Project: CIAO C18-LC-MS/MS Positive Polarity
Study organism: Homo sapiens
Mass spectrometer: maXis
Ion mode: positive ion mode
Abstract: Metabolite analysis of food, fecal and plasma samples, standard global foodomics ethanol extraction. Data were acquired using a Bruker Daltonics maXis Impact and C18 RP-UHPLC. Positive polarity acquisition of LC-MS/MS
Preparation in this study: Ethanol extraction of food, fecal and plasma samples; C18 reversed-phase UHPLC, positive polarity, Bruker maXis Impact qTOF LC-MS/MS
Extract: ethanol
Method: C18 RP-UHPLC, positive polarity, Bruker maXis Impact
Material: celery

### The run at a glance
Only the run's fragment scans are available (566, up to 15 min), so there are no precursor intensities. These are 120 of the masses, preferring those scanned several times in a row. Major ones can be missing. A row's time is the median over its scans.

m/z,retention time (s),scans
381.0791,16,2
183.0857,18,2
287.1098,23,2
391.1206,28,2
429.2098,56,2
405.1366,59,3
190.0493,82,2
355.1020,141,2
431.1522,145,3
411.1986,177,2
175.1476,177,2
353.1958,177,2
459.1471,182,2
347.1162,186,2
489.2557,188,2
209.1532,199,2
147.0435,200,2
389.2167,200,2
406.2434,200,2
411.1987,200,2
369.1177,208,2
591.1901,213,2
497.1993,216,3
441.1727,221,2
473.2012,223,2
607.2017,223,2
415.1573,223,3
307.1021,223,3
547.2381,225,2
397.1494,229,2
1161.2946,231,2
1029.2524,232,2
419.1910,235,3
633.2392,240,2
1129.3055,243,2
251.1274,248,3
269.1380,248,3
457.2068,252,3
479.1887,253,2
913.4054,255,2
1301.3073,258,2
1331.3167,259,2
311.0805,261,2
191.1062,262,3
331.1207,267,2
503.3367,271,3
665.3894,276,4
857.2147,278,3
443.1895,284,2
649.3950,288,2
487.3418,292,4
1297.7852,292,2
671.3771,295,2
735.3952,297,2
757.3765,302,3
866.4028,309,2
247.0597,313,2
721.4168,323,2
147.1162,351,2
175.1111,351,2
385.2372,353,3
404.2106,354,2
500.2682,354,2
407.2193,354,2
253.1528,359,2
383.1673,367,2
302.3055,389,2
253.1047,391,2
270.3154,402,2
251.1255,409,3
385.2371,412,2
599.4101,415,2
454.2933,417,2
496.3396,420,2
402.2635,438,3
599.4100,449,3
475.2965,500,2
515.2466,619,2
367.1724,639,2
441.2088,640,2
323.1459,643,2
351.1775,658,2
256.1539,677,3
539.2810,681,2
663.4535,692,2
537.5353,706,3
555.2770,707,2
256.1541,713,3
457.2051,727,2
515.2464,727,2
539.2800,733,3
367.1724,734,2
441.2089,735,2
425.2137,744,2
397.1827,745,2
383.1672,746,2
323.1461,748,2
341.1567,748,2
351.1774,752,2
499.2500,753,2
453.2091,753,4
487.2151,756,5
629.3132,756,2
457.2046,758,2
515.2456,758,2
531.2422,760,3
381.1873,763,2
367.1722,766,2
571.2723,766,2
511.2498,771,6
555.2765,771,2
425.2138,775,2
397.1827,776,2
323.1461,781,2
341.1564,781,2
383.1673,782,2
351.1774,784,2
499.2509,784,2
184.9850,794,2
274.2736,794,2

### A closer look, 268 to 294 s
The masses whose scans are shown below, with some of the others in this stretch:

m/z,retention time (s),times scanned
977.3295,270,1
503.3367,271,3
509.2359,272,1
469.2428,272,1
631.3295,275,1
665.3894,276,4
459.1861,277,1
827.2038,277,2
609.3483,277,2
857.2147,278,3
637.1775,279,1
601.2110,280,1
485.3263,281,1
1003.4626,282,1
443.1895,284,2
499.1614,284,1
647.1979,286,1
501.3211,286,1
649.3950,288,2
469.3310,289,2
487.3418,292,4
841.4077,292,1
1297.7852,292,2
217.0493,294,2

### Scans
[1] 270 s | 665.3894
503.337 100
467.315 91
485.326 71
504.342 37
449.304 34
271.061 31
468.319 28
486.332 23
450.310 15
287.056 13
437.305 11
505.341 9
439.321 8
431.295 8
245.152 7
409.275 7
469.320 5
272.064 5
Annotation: C36H57O11+; most likely C36H56O11 as [M+H]+. No structure assigned. Estimated probability 0.84.
Peak assignments:
  503.337 = C30H47O6+
  485.326 = C30H45O5+
  467.315 = C30H43O4+
  439.321 = C29H43O3+
  437.305 = C29H41O3+
  245.152 = C16H21O2+

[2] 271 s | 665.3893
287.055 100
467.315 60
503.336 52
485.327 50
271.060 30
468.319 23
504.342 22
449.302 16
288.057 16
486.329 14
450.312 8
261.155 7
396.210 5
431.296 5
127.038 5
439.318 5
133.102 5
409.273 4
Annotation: C36H57O11+; most likely C36H56O11 as [M+H]+. No structure assigned. Estimated probability 0.84.
Peak assignments:
  503.336 = C30H47O6+
  485.327 = C30H45O5+
  467.315 = C30H43O4+
  439.318 = C29H43O3+
  409.273 = C27H37O3+
  287.055 = C15H11O6+
  271.060 = C15H11O5+
  127.038 = C6H7O3+

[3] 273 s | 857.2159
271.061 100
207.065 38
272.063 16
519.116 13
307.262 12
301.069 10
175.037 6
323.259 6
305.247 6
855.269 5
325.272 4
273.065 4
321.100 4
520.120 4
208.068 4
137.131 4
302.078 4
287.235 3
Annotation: Ion formula C40H41O21+; adduct and structure open.

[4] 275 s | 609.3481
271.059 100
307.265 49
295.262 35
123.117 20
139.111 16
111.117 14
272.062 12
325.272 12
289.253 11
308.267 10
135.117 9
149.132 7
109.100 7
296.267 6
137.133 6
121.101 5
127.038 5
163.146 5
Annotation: Fragments with one fitting formula: 149.132 C11H17+, 137.133 C10H17+, 135.117 C10H15+, 123.117 C9H15+, 121.101 C9H13+, 111.117 C8H15+. No confident formula. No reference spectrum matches.

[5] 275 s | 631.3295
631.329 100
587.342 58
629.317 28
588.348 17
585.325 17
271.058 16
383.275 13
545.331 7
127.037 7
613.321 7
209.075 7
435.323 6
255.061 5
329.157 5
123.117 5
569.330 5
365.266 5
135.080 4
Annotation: Fragments with one fitting formula: 135.080 C9H11O+, 123.117 C9H15+. No confident formula. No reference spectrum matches.

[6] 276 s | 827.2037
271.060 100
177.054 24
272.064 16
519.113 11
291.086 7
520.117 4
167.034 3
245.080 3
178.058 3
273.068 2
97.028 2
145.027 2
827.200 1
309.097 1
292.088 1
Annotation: Ion formula C39H39O20+; adduct and structure open. Estimated probability 0.93.
Peak assignments:
  827.200 = precursor
  519.113 = C24H23O13+
  291.086 = C15H15O6+
  271.060 = C15H11O5+
  177.054 = C10H9O3+

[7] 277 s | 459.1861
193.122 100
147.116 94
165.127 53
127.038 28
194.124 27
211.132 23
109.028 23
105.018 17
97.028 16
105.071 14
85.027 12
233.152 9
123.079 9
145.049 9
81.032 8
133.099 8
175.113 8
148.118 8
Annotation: C21H31O11+; most likely C21H30O11 as [M+H]+. No structure assigned. Estimated probability 0.76.
Peak assignments:
  233.152 = C15H21O2+
  211.132 = C12H19O3+
  193.122 = C12H17O2+
  165.127 = C11H17O+
  147.116 = C11H15+
  145.049 = C6H9O4+
  127.038 = C6H7O3+
  123.079 = C8H11O+
  109.028 = C6H5O2+
  105.018 = C3H5O4+
  97.028 = C5H5O2+
  85.027 = C4H5O2+

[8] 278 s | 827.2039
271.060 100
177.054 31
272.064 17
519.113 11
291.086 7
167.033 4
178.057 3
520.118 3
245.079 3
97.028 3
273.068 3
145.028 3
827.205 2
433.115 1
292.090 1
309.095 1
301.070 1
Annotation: Ion formula C39H39O20+; adduct and structure open. Estimated probability 0.93.
Peak assignments:
  827.205 = precursor
  519.113 = C24H23O13+
  291.086 = C15H15O6+
  271.060 = C15H11O5+
  177.054 = C10H9O3+

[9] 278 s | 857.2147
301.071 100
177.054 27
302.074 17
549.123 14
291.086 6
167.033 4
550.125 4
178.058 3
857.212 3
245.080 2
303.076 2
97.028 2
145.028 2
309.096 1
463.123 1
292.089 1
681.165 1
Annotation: C40H41O21+; most likely C40H40O21 as [M+H]+. No structure assigned. Estimated probability 0.88. Likely class: Flavonoids.
Peak assignments:
  857.212 = precursor
  549.123 = C25H25O14+
  301.071 = C16H13O6+
  291.086 = C15H15O6+
  177.054 = C10H9O3+
  167.033 = C8H7O4+

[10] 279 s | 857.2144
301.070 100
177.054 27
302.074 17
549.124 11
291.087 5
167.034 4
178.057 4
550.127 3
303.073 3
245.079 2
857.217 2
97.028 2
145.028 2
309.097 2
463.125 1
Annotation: C40H41O21+; most likely C40H40O21 as [M+H]+. No structure assigned. Estimated probability 0.88. Likely class: Flavonoids.
Peak assignments:
  857.217 = precursor
  549.124 = C25H25O14+
  301.070 = C16H13O6+
  291.087 = C15H15O6+
  177.054 = C10H9O3+
  167.034 = C8H7O4+

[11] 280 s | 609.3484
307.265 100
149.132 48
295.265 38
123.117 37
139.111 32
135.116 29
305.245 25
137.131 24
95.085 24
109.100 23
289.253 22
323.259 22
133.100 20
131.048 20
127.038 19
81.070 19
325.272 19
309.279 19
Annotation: Fragments with one fitting formula: 149.132 C11H17+, 139.111 C9H15O+, 133.100 C10H13+, 123.117 C9H15+, 95.085 C7H11+, 81.070 C6H9+. No confident formula. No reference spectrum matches.

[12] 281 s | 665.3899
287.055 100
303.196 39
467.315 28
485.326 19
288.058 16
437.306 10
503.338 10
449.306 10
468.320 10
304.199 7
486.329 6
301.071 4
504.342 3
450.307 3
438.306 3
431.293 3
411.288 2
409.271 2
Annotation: C36H57O11+; most likely C36H56O11 as [M+H]+. No structure assigned. Estimated probability 0.78.
Peak assignments:
  485.326 = C30H45O5+
  467.315 = C30H43O4+
  437.306 = C29H41O3+
  303.196 = C19H27O3+
  287.055 = C15H11O6+

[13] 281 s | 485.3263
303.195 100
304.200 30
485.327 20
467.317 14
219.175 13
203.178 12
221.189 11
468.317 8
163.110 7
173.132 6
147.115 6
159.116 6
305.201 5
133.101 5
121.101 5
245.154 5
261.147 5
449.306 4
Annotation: Ion formula C30H45O5+; adduct and structure open. Estimated probability 0.93.
Peak assignments:
  485.327 = precursor
  303.195 = C19H27O3+
  261.147 = C16H21O3+
  221.189 = C15H25O+
  203.178 = C15H23+
  173.132 = C13H17+
  163.110 = C11H15O+
  159.116 = C12H15+
  133.101 = C10H13+
  121.101 = C9H13+

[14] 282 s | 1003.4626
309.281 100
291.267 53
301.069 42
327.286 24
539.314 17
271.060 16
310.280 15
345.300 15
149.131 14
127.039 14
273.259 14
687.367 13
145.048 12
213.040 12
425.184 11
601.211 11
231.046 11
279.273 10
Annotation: Fragments with one fitting formula: 127.039 C6H7O3+. No confident formula. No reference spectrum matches.

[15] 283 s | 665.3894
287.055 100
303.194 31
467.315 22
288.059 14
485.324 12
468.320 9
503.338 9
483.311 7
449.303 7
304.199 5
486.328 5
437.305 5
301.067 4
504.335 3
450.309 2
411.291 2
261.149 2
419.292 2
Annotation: C36H57O11+; most likely C36H56O11 as [M+H]+. No structure assigned. Estimated probability 0.78.
Peak assignments:
  485.324 = C30H45O5+
  467.315 = C30H43O4+
  437.305 = C29H41O3+
  303.194 = C19H27O3+
  287.055 = C15H11O6+

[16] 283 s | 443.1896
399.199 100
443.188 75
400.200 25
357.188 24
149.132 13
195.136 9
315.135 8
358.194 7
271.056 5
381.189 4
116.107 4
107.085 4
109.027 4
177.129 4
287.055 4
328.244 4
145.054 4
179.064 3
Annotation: C19H32NaO10+; most likely C19H32O10 as [M+Na]+. No structure assigned. Estimated probability 0.91.
Peak assignments:
  443.188 = precursor
  399.199 = C18H32NaO8+ loss of CO2
  381.189 = C18H30NaO7+ loss of CH2O3
  357.188 = C16H30NaO7+ loss of C3H2O3
  149.132 = C11H17+
  107.085 = C8H11+

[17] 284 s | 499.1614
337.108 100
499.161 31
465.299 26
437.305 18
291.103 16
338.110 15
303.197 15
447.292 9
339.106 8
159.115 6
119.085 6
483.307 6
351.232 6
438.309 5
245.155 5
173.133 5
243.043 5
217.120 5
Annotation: Neutral losses: C6H10O5 to 337.108. Fragments with one fitting formula: 119.085 C9H11+. No confident formula. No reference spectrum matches.

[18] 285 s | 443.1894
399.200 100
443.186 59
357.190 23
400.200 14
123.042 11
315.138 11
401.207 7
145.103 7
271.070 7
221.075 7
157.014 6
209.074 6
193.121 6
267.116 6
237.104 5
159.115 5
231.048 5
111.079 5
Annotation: Ion formula C19H32NaO10+; adduct and structure open. A better scan would help confirm this.

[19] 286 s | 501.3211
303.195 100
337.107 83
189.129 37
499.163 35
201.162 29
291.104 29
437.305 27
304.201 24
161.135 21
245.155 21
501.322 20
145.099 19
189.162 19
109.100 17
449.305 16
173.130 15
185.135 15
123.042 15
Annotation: Ion formula probably C30H45O6+.

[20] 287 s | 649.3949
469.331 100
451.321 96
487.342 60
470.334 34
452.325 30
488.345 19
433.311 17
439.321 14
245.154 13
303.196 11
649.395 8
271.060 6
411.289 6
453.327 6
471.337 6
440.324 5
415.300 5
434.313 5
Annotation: C36H57O10+; most likely C36H56O10 as [M+H]+. No structure assigned. Estimated probability 0.94.
Peak assignments:
  649.395 = precursor
  487.342 = C30H47O5+
  469.331 = C30H45O4+
  451.321 = C30H43O3+
  439.321 = C29H43O3+
  411.289 = C27H39O3+
  303.196 = C19H27O3+
  271.060 = C15H11O5+
  245.154 = C16H21O2+

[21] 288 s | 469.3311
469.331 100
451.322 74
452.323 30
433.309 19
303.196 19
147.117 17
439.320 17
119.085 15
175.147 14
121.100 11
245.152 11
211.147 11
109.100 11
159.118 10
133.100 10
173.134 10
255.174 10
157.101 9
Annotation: Ion formula C30H45O4+; adduct and structure open.

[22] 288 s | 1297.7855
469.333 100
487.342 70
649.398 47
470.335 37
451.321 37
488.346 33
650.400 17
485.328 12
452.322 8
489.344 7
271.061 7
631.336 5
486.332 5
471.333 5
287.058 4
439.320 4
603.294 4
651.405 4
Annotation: Elutes with scan 20, and together they fit one molecule, C36H56O10, as [M+H]+ there and [2M+H]+ here. That would make the ion C72H113O20+.

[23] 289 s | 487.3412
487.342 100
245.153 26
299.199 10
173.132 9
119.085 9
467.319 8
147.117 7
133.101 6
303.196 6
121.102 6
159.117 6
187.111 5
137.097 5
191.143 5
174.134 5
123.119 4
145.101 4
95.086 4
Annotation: C30H47O5+; most likely C30H46O5 as [M+H]+. No structure assigned. Estimated probability 0.84.
Possible structures (probability):
  Arjungenin, CC1(C)CCC2(C(=O)O)CCC3(C)C(=CCC4C5(C)CC(O)C(O)C(C)(CO)C5CCC43C)C2C1O as [M+H-H2O]+ 0.05
  CC1(C(=O)O)CCC2(C)CCC3(C)C(=CC(=O)C4C5(C)CC(O)C(O)C(C)(C)C5CCC43C)C2C1 as [M+H]+ 0.04
  CC1(C(=O)O)CCC2(C)CCC3(C)C(=CC(=O)C4C5(C)CCC(O)(O)C(C)(C)C5CCC43C)C2C1 as [M+H]+ 0.03
  something else 0.88
Peak assignments:
  487.342 = precursor
  299.199 = C20H27O2+
  245.153 = C16H21O2+
  191.143 = C13H19O+
  187.111 = C13H15O+
  173.132 = C13H17+
  159.117 = C12H15+
  147.117 = C11H15+
  145.101 = C11H13+
  137.097 = C9H13O+
  133.101 = C10H13+
  119.085 = C9H11+
  95.086 = C7H11+

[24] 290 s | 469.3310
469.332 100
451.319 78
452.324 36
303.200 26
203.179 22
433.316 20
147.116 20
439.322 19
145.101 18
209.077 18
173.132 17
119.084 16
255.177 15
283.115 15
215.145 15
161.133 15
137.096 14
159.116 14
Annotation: Comes out with scan 23, and the two masses fit one molecule, C30H46O5, as [M+H]+ there and [M+H-H2O]+ here. The ion is then C30H45O4+.

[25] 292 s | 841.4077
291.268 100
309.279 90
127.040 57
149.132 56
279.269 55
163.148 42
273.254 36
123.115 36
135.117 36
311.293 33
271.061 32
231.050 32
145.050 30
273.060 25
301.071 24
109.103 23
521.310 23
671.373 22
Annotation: Fragments with one fitting formula: 163.148 C12H19+, 149.132 C11H17+, 135.117 C10H15+. No confident formula. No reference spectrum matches.

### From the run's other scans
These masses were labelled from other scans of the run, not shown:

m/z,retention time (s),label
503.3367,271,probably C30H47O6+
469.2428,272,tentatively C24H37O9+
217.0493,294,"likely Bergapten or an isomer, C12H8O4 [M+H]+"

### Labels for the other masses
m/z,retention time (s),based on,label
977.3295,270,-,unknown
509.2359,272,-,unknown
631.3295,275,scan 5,unknown
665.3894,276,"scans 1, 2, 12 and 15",probably C36H56O11 [M+H]+
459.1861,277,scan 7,probably C21H30O11 [M+H]+
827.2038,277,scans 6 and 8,C39H39O20+
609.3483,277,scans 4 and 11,unknown
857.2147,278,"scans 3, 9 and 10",probably C40H40O21 [M+H]+
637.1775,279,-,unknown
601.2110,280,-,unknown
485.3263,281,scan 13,C30H45O5+
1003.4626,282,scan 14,unknown
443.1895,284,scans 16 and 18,probably C19H32O10 [M+Na]+
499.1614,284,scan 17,unknown
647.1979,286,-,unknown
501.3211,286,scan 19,tentatively C30H45O6+
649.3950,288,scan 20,probably C36H56O10 [M+H]+
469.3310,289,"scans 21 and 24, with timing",probably [M+H-H2O]+ of the molecule that gives 487.3418 (C30H46O5)
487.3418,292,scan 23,probably C30H46O5 [M+H]+
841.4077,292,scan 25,unknown
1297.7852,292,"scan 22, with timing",probably [2M+H]+ of the molecule that gives 649.3950 (C36H56O10)

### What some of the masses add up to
- At 288 s, 2 masses probably come from one molecule, C36H56O10: 649.3950 [M+H]+ and 1297.7852 [2M+H]+.
- At 292 s, 2 masses probably come from one molecule, C30H46O5: 487.3418 [M+H]+ and 469.3310 [M+H-H2O]+.